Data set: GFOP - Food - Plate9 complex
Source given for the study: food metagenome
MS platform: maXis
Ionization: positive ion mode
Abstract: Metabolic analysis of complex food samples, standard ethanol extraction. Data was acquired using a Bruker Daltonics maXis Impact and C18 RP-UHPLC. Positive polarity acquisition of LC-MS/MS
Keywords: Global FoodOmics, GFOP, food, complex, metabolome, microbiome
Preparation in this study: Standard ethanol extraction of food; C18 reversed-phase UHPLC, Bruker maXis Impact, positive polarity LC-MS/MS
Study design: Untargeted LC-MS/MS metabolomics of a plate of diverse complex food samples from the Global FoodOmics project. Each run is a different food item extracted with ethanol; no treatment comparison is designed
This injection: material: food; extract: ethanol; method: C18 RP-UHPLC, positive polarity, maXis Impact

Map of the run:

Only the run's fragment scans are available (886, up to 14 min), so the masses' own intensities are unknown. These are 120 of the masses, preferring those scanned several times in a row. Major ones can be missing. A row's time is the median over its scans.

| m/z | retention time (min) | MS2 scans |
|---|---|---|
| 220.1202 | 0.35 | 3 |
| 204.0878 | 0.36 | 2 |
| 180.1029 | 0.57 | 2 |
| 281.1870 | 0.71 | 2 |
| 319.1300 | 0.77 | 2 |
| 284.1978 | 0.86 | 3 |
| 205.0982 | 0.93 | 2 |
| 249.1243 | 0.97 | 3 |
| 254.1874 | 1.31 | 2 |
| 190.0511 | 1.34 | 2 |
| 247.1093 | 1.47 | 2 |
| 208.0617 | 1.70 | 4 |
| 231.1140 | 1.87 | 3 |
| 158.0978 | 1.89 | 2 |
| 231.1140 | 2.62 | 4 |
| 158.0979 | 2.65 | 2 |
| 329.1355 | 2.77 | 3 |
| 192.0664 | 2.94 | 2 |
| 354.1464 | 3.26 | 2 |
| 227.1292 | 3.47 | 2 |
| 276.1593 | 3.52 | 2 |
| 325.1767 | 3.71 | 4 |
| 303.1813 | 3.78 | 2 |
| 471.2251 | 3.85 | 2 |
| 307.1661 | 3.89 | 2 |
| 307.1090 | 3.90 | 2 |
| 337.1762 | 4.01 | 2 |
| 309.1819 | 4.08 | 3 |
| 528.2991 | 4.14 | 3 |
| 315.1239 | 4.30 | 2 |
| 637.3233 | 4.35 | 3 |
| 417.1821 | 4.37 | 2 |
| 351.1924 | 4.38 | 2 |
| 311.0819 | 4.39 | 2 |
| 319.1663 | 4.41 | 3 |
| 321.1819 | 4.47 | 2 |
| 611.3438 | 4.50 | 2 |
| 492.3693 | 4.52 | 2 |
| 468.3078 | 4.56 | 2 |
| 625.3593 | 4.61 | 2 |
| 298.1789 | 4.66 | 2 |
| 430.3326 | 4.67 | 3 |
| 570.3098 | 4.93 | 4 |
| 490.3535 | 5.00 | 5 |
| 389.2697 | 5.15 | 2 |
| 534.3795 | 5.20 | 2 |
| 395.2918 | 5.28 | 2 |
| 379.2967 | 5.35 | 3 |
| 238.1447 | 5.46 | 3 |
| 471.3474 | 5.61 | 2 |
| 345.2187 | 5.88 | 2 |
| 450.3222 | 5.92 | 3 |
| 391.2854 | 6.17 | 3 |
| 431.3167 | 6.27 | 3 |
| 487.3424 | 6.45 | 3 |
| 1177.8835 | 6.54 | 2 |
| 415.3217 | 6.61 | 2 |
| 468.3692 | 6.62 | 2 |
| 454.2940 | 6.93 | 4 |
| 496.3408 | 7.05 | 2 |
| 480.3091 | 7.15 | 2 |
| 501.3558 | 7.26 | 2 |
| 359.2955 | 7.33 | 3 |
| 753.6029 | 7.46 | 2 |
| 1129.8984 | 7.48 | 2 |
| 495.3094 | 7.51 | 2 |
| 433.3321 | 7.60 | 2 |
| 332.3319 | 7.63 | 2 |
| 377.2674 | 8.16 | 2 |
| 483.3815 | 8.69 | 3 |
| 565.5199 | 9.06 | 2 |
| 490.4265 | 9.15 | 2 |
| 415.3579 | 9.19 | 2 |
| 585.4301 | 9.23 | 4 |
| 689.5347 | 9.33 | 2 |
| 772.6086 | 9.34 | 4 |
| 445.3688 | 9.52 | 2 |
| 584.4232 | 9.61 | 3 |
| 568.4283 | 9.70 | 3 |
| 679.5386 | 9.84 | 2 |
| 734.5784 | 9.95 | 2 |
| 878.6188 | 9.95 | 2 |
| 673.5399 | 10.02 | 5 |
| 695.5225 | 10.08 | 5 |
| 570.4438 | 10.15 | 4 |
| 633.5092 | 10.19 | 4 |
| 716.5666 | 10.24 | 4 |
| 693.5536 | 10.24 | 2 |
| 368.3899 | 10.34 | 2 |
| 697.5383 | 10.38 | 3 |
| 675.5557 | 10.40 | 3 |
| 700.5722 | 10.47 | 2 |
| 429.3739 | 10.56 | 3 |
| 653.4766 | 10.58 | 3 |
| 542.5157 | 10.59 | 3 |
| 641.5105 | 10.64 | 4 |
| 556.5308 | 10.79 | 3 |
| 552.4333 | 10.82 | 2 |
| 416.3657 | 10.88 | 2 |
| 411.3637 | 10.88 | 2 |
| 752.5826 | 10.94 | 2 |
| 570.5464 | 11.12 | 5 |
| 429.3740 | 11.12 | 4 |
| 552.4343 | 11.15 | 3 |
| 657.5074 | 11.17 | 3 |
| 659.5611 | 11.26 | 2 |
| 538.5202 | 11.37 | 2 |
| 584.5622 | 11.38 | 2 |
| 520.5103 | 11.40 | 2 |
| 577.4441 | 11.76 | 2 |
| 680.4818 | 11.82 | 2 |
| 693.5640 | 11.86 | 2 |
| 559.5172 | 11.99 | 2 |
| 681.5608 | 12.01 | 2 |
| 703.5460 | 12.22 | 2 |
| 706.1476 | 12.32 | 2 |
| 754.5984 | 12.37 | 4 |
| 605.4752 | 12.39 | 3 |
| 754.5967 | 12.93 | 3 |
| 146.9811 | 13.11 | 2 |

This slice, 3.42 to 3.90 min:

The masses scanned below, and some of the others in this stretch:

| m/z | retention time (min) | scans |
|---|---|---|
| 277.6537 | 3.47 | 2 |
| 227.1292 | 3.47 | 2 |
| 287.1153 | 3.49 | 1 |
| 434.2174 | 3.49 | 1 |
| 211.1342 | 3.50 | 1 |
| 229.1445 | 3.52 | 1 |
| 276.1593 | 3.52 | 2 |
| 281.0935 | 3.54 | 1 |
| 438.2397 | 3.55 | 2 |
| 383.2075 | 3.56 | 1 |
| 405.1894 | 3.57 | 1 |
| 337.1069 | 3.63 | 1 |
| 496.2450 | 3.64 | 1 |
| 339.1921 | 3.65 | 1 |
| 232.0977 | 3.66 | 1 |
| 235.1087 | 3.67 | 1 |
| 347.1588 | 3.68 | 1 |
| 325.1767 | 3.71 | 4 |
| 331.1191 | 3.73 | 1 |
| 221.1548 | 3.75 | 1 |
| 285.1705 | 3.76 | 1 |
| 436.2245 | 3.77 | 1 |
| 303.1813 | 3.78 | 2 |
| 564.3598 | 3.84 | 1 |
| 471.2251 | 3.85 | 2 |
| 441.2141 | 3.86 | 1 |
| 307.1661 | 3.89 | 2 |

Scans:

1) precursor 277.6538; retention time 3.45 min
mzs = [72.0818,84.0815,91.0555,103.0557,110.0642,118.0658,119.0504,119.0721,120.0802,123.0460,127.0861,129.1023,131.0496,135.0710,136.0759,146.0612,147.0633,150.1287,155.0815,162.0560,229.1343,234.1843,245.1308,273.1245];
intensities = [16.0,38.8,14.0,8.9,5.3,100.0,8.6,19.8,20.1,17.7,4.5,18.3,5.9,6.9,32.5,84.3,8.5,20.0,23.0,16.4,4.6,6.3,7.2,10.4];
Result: By mass alone: 72.0818 C4H10N+. No confident formula. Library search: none.

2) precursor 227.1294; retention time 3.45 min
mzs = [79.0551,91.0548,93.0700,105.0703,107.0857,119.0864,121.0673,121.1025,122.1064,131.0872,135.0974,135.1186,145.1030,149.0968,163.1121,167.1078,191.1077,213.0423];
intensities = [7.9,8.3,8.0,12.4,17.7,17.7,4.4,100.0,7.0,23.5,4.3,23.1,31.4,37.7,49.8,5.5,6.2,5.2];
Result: Ion C12H19O4+, likely [M+H]+ of C12H18O4; structure open.
Possible structures for C12H18O4 [M+H]+ (probability): 12-hydroxyjasmonic acid, O=C(O)CC1CCC(=O)C1CC=CCCO: 0.16; 5-[4-(5-oxooxolan-2-yl)butyl]oxolan-2-one, O=C1CCC(CCCCC2CCC(=O)O2)O1: 0.10; 3-(2-oxo-1-oxaspiro[4.5]decan-4-yl)propanoic acid, O=C(O)CCC1CC(=O)OC12CCCCC2: 0.03; not listed: 0.71
Fragment ions: 79.0551: C6H7+; 91.0548: C7H7+; 93.0700: C7H9+; 105.0703: C8H9+; 107.0857: C8H11+; 119.0864: C9H11+; 121.1025: C9H13+; 131.0872: C10H11+; 135.1186: C10H15+ (loss of C2H4O4); 145.1030: C11H13+; 149.0968: C10H13O+ (loss of C2H6O3); 163.1121: C11H15O+ (loss of CH2O2 + H2O); 167.1078: C10H15O2+ (loss of C2H4O2); 191.1077: C12H15O2+ (loss of 2 H2O)

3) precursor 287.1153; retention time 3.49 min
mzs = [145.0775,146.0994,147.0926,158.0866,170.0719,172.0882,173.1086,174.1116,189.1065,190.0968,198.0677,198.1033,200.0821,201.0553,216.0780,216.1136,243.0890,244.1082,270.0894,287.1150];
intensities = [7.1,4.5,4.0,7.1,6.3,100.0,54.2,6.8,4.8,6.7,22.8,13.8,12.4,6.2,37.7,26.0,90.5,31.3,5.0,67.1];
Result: Likely 10-(2-hydroxyethyl)-7,8-dimethylbenzo[g]pteridine-2,4-dione, Cc1cc2nc3c(=O)[nH]c(=O)nc-3n(CCO)c2cc1C (C14H14N4O3, [M+H]+). Likely class: Pteridines and derivatives.
Possible structures for C14H14N4O3 [M+H]+ (probability): 10-(2-hydroxyethyl)-7,8-dimethylbenzo[g]pteridine-2,4-dione, Cc1cc2nc3c(=O)[nH]c(=O)nc-3n(CCO)c2cc1C: 0.77; not listed: 0.23
Fragment ions: 145.0775: C9H9N2+; 147.0926: C9H11N2+; 170.0719: C10H8N3+; 172.0882: C10H10N3+; 173.1086: C11H13N2+; 198.0677: C11H8N3O+ (loss of C3H7NO2); 198.1033: C12H12N3+ (loss of C2H3NO3); 200.0821: C11H10N3O+ (loss of C3H5NO2); 201.0553: C12H9O3+ (loss of C2H6N4); 216.0780: C11H10N3O2+ (loss of C3H5NO); 216.1136: C12H14N3O+ (loss of C2HNO2); 243.0890: C12H11N4O2+ (loss of C2H4O); 244.1082: C13H14N3O2+ (loss of HNCO); 270.0894: C14H12N3O3+ (loss of NH3); 287.1150: C14H15N4O3+ precursor

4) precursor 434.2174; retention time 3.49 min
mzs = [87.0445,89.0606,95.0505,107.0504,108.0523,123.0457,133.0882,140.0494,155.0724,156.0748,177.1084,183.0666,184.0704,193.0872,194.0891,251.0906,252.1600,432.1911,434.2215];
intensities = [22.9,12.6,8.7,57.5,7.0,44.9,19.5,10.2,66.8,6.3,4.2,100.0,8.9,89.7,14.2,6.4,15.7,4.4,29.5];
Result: By mass alone: 123.0457 C7H7O2+, 107.0504 C7H7O+, 95.0505 C6H7O+, 89.0606 C4H9O2+, 87.0445 C4H7O2+. No confident formula. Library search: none.

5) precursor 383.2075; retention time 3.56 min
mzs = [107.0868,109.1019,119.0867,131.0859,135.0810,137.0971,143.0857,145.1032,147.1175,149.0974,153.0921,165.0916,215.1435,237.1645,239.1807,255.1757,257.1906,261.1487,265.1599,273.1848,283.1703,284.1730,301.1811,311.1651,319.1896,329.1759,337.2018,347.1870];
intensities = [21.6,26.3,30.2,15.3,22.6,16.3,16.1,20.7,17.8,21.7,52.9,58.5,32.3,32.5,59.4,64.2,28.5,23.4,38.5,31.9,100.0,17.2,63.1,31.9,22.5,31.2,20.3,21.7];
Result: Ion C20H31O7+, likely [M+H]+ of C20H30O7; structure open.
Fragment ions: 107.0868: C8H11+; 109.1019: C8H13+; 119.0867: C9H11+; 131.0859: C10H11+; 135.0810: C9H11O+; 137.0971: C9H13O+; 143.0857: C11H11+; 147.1175: C11H15+; 149.0974: C10H13O+; 153.0921: C9H13O2+; 165.0916: C10H13O2+; 215.1435: C15H19O+; 237.1645: C18H21+; 239.1807: C18H23+; 255.1757: C18H23O+; 257.1906: C18H25O+; 261.1487: C16H21O3+; 265.1599: C19H21O+; 283.1703: C19H23O2+; 301.1811: C19H25O3+; 311.1651: C20H23O3+; 329.1759: C20H25O4+ (loss of 3 H2O); 337.2018: C19H29O5+ (loss of CH2O2); 347.1870: C20H27O5+ (loss of 2 H2O)

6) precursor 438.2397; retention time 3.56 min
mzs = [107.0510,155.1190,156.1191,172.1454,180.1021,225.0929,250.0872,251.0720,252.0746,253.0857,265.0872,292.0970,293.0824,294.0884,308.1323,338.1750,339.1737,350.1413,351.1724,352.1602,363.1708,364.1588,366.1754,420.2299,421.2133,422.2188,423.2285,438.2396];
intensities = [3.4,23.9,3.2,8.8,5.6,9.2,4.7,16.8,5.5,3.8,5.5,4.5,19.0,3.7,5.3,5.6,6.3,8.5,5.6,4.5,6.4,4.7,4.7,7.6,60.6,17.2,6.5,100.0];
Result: Formula C25H31N3O4, ion [M+H]+. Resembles Lunarine (O=C1CCC23C=CC(=O)NCCCCNCCCNC(=O)C=Cc4ccc(c2c4)OC3C1) but not peak for peak; possibly an isomer. Class: Organoheterocyclic compounds / Coumarans.
Fragment ions: 155.1190: C8H15N2O+; 172.1454: C8H18N3O+; 225.0929: C15H13O2+; 251.0720: C16H11O3+; 265.0872: C17H13O3+; 292.0970: C18H14NO3+; 293.0824: C18H13O4+; 339.1737: C20H23N2O3+ (loss of C5H9NO); 350.1413: C21H20NO4+ (loss of C4H12N2); 363.1708: C22H23N2O3+ (loss of C3H9NO); 420.2299: C25H30N3O3+ (loss of H2O); 421.2133: C25H29N2O4+ (loss of NH3); 438.2396: C25H32N3O4+ precursor

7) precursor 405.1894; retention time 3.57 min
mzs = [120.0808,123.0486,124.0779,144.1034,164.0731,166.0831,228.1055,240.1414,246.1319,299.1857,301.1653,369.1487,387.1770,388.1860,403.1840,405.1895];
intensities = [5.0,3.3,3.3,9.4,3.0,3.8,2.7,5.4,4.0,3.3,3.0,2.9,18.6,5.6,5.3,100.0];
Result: Appears at about the same time as scan 5, and together they fit one molecule, C20H30O7, as [M+H]+ there and [M+Na]+ here. Without that clue: By mass alone: 144.1034 C7H14NO2+, 120.0808 C8H10N+. Often a marker: 120.0808 (phenylalanine immonium); isomers are possible. No confident formula. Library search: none.

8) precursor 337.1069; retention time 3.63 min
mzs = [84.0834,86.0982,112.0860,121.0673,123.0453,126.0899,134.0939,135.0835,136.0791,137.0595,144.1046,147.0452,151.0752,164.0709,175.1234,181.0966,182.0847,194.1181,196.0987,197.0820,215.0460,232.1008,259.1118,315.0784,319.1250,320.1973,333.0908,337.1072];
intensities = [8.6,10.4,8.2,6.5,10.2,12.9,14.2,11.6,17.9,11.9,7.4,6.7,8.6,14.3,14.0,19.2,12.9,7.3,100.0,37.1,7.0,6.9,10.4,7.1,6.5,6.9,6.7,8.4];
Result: Ion formula probably C12H21N2O7S+. This spectrum alone may not be enough to confirm it.
Possible structures for C12H20N2O7S [M+H]+ (probability): Glutamyl-S-(C4H7O2)-Cysteine, CC(CSCC(NC(=O)CCC(N)C(=O)O)C(=O)O)C(=O)O: 0.15; not listed: 0.85
Fragment ions: 123.0453: C7H7O2+; 136.0791: C5H14NOS+; 147.0452: C9H7O2+; 164.0709: C9H10NO2+; 175.1234: C11H15N2+; 194.1181: C11H16NO2+; 196.0987: C10H14NO3+; 197.0820: C10H13O4+; 215.0460: C11H7N2O3+; 232.1008: C10H18NO3S+; 259.1118: C11H19N2O3S+ (loss of CH2O4); 337.1072: C12H21N2O7S+ precursor

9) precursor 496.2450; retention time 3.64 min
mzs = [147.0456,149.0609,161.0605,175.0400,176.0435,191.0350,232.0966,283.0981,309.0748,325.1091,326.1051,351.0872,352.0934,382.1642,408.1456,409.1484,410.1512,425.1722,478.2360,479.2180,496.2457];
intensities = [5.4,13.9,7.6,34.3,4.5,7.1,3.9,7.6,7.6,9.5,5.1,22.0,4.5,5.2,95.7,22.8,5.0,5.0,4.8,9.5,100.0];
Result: Ion C27H34N3O6+, likely [M+H]+ of C27H33N3O6; structure open.
Possible structures for C27H33N3O6 [M+H]+ (probability): COc1ccc2cc1Oc1cc(cc(OC)c1O)C=CC(=O)NCCCCNCCCNC(=O)C=C2: 0.07; COc1cc2cc(OC)c1C=CC(=O)NCCCCNCCCNC(=O)C=Cc1ccc(O)c(c1)O2: 0.04; COc1cc2ccc1Oc1cc(cc(OC)c1O)C=CC(=O)NCCCCNCCCNC(=O)C=C2 (in silico): 0.04; not listed: 0.85
Fragment ions: 147.0456: C9H7O2+; 149.0609: C9H9O2+; 161.0605: C10H9O2+; 175.0400: C10H7O3+; 191.0350: C10H7O4+; 283.0981: C17H15O4+; 325.1091: C19H17O5+; 326.1051: C18H16NO5+; 408.1456: C23H22NO6+ (loss of C4H12N2); 425.1722: C23H25N2O6+ (loss of C4H9N); 478.2360: C27H32N3O5+ (loss of H2O); 479.2180: C27H31N2O6+ (loss of NH3)

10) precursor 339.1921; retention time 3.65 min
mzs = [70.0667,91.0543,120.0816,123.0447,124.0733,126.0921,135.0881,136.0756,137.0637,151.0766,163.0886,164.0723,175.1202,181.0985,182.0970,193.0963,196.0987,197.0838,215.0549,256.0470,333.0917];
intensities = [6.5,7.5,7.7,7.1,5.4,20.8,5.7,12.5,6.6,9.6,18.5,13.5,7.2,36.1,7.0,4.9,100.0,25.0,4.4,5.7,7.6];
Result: Ion formula probably C17H27N2O5+.
Fragment ions: 91.0543: C7H7+; 120.0816: C8H10N+; 123.0447: C7H7O2+; 126.0921: C7H12NO+; 136.0756: C8H10NO+; 151.0766: C9H11O2+; 164.0723: C9H10NO2+; 181.0985: C9H13N2O2+; 182.0970: C13H12N+; 196.0987: C10H14NO3+

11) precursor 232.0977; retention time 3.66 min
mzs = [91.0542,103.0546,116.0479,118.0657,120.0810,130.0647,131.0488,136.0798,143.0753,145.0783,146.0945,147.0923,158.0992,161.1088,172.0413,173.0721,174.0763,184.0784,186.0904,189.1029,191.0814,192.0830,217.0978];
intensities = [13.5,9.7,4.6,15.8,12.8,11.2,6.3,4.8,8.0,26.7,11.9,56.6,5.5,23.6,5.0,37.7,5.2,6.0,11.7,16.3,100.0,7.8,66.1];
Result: Ion formula probably C13H14NO3+. This spectrum alone may not be enough to confirm it. Much of the strong signal is not assigned to this ion.

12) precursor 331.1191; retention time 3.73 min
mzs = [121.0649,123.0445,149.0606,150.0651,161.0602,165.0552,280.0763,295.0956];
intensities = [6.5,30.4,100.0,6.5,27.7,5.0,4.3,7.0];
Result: Ion C18H19O6+, likely [M+H]+ of C18H18O6; structure open. Likely class: Furanoid lignans.
Possible structures for C18H18O6 [M+H]+ (probability): 3,4-bis[(3,4-dihydroxyphenyl)methyl]oxolan-2-one, O=C1OCC(Cc2ccc(O)c(O)c2)C1Cc1ccc(O)c(O)c1: 0.13; O=C1OCC(Cc2cc(O)cc(O)c2)C1Cc1cc(O)cc(O)c1 (in silico): 0.06; not listed: 0.81
Fragment ions: 121.0649: C8H9O+; 123.0445: C7H7O2+; 149.0606: C9H9O2+; 161.0602: C10H9O2+; 165.0552: C9H9O3+

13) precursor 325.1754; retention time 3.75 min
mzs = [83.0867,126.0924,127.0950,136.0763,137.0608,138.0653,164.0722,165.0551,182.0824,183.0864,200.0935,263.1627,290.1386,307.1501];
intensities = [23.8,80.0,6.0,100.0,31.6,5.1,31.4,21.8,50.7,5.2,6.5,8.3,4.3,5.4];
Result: Ion formula probably C16H25N2O5+.
Fragment ions: 83.0867: C6H11+; 126.0924: C7H12NO+; 136.0763: C8H10NO+; 137.0608: C8H9O2+; 164.0722: C9H10NO2+; 165.0551: C9H9O3+; 182.0824: C9H12NO3+; 200.0935: C9H14NO4+

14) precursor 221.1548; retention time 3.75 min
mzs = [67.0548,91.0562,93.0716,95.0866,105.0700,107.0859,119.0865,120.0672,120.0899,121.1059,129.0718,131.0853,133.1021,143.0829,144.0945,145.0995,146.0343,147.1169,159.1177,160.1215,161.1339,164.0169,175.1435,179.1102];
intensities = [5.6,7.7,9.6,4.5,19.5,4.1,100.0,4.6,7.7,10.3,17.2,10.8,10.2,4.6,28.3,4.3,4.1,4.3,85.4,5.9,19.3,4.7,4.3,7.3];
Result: The ion is C14H21O2+.
Fragment ions: 67.0548: C5H7+; 95.0866: C7H11+; 105.0700: C8H9+; 107.0859: C8H11+; 119.0865: C9H11+; 133.1021: C10H13+ (loss of C4H8O2); 144.0945: C11H12+•; 147.1169: C11H15+ (loss of C3H6O2); 159.1177: C12H15+ (loss of C2H6O2); 161.1339: C12H17+ (loss of C2H4O2)

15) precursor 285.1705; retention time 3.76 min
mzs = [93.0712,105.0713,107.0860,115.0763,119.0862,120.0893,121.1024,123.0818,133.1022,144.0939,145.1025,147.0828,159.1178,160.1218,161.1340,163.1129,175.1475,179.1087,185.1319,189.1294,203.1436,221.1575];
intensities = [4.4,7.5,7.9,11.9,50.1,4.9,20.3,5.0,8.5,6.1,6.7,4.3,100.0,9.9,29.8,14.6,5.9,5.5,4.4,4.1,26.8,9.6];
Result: The ion is C15H25O5+.
Fragment ions: 93.0712: C7H9+; 105.0713: C8H9+; 107.0860: C8H11+; 115.0763: C6H11O2+; 119.0862: C9H11+; 121.1024: C9H13+; 123.0818: C8H11O+; 133.1022: C10H13+; 145.1025: C11H13+; 159.1178: C12H15+; 161.1340: C12H17+; 163.1129: C11H15O+; 179.1087: C11H15O2+; 189.1294: C13H17O+; 203.1436: C14H19O+

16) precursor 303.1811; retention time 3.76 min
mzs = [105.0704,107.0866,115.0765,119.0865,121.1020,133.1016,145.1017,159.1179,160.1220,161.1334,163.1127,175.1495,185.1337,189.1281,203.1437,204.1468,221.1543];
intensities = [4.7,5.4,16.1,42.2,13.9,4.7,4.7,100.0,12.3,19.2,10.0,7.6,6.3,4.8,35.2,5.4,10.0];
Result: Ion C15H27O6+, likely [M+H]+ of C15H26O6; structure open.
Fragment ions: 105.0704: C8H9+; 107.0866: C8H11+; 115.0765: C6H11O2+; 119.0865: C9H11+; 121.1020: C9H13+; 133.1016: C10H13+; 145.1017: C11H13+; 159.1179: C12H15+; 161.1334: C12H17+; 163.1127: C11H15O+; 175.1495: C13H19+; 185.1337: C14H17+; 189.1281: C13H17O+; 203.1437: C14H19O+; 221.1543: C14H21O2+

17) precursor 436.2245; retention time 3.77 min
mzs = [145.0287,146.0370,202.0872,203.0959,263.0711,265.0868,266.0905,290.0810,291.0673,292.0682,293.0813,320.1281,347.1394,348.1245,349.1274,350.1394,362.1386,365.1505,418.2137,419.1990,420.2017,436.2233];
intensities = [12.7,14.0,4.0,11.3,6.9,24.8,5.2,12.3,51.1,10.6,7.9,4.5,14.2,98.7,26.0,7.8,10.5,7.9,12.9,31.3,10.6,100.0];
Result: Ion C25H30N3O4+, likely [M+H]+ of C25H29N3O4; structure open.
Possible structures for C25H29N3O4 [M+H]+ (probability): Cadabicine, O=C1C=Cc2ccc(O)c(c2)Oc2ccc(cc2)C=CC(=O)NCCCNCCCCN1: 0.28; O=C1C=Cc2ccc(cc2)Oc2cc(ccc2O)C=CC(=O)NCCCNCCCCN1 (in silico): 0.08; not listed: 0.64
Fragment ions: 145.0287: C9H5O2+; 146.0370: C9H6O2+•; 202.0872: C12H12NO2+; 203.0959: C12H13NO2+•; 263.0711: C17H11O3+; 265.0868: C17H13O3+; 291.0673: C18H11O4+; 347.1394: C21H19N2O3+ (loss of C4H11NO); 348.1245: C21H18NO4+ (loss of C4H12N2); 350.1394: C21H20NO4+ (loss of C4H10N2); 365.1505: C21H21N2O4+ (loss of C4H9N); 418.2137: C25H28N3O3+ (loss of H2O); 419.1990: C25H27N2O4+ (loss of NH3); 436.2233: C25H30N3O4+ precursor

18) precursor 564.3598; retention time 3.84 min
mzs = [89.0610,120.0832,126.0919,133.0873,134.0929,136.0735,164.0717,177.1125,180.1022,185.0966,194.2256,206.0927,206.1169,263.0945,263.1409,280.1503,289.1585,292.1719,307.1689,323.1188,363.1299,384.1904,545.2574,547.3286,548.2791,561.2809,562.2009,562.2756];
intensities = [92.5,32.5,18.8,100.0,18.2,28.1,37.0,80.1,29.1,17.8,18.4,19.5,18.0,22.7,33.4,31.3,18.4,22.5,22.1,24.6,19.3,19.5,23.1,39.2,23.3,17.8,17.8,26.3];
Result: Ion formula probably C24H54NO13+.

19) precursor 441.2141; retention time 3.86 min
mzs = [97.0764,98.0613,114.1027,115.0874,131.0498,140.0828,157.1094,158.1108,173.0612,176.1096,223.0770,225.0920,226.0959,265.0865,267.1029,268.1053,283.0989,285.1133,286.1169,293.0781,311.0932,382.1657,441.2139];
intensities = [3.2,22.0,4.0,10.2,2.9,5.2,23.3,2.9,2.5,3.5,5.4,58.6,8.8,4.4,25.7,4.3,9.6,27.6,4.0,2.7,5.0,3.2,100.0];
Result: By mass alone: 115.0874 C5H11N2O+, 114.1027 C5H12N3+, 98.0613 C5H8NO+, 97.0764 C5H9N2+. Ranked ion formulas (unconfirmed): C23H29N4O5+ 0.40. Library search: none.

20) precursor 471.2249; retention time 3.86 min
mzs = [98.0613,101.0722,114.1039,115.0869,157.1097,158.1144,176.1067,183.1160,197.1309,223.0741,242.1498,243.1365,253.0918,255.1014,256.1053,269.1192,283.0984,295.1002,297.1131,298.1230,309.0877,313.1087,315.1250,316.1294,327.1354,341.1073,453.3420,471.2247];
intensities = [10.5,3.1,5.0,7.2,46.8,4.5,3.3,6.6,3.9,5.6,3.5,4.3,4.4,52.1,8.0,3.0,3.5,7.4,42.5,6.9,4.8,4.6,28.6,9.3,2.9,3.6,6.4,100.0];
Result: By mass alone: 115.0869 C5H11N2O+, 101.0722 C4H9N2O+, 98.0613 C5H8NO+. No confident formula. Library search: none.

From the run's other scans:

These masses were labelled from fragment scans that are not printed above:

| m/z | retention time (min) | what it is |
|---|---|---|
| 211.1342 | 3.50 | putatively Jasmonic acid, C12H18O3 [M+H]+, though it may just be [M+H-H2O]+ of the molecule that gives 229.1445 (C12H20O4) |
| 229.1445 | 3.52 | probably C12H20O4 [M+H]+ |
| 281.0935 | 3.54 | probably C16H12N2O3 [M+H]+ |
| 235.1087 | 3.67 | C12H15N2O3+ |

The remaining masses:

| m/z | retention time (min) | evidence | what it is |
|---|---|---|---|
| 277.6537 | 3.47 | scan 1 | unknown |
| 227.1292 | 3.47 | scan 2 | probably C12H18O4 [M+H]+ |
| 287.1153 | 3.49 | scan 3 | likely 10-(2-hydroxyethyl)-7,8-dimethylbenzo[g]pteridine-2,4-dione, C14H14N4O3 [M+H]+ |
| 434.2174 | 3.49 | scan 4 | unknown |
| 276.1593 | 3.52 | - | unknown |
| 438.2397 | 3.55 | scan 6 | tentatively Lunarine or an isomer, C25H31N3O4 [M+H]+ |
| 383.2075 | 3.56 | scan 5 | probably C20H30O7 [M+H]+ |
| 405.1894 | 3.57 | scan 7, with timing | probably [M+Na]+ of the molecule that gives 383.2075 (C20H30O7) |
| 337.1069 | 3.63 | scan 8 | tentatively C12H21N2O7S+ |
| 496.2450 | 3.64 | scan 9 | probably C27H33N3O6 [M+H]+ |
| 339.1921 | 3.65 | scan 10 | tentatively C17H27N2O5+ |
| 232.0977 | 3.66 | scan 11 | tentatively C13H14NO3+ (the spectrum may be mixed) |
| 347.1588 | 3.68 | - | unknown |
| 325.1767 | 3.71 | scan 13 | tentatively C16H25N2O5+ |
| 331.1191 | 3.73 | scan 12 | probably C18H18O6 [M+H]+ |
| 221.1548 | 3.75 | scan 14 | C14H21O2+ |
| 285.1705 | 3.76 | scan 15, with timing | probably [M+H-H2O]+ of the molecule that gives 303.1813 (C15H26O6) |
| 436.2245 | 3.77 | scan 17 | probably C25H29N3O4 [M+H]+ |
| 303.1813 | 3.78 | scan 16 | probably C15H26O6 [M+H]+ |
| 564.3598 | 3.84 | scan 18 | tentatively C24H54NO13+ |
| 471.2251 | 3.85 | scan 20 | unknown |
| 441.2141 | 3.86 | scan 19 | unknown |
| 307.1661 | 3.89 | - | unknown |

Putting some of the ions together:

- At 3.56 min, 2 masses probably come from one molecule, C20H30O7: 383.2075 [M+H]+ and 405.1894 [M+Na]+.
- At 3.78 min, 2 masses probably come from one molecule, C15H26O6: 303.1813 [M+H]+ and 285.1705 [M+H-H2O]+.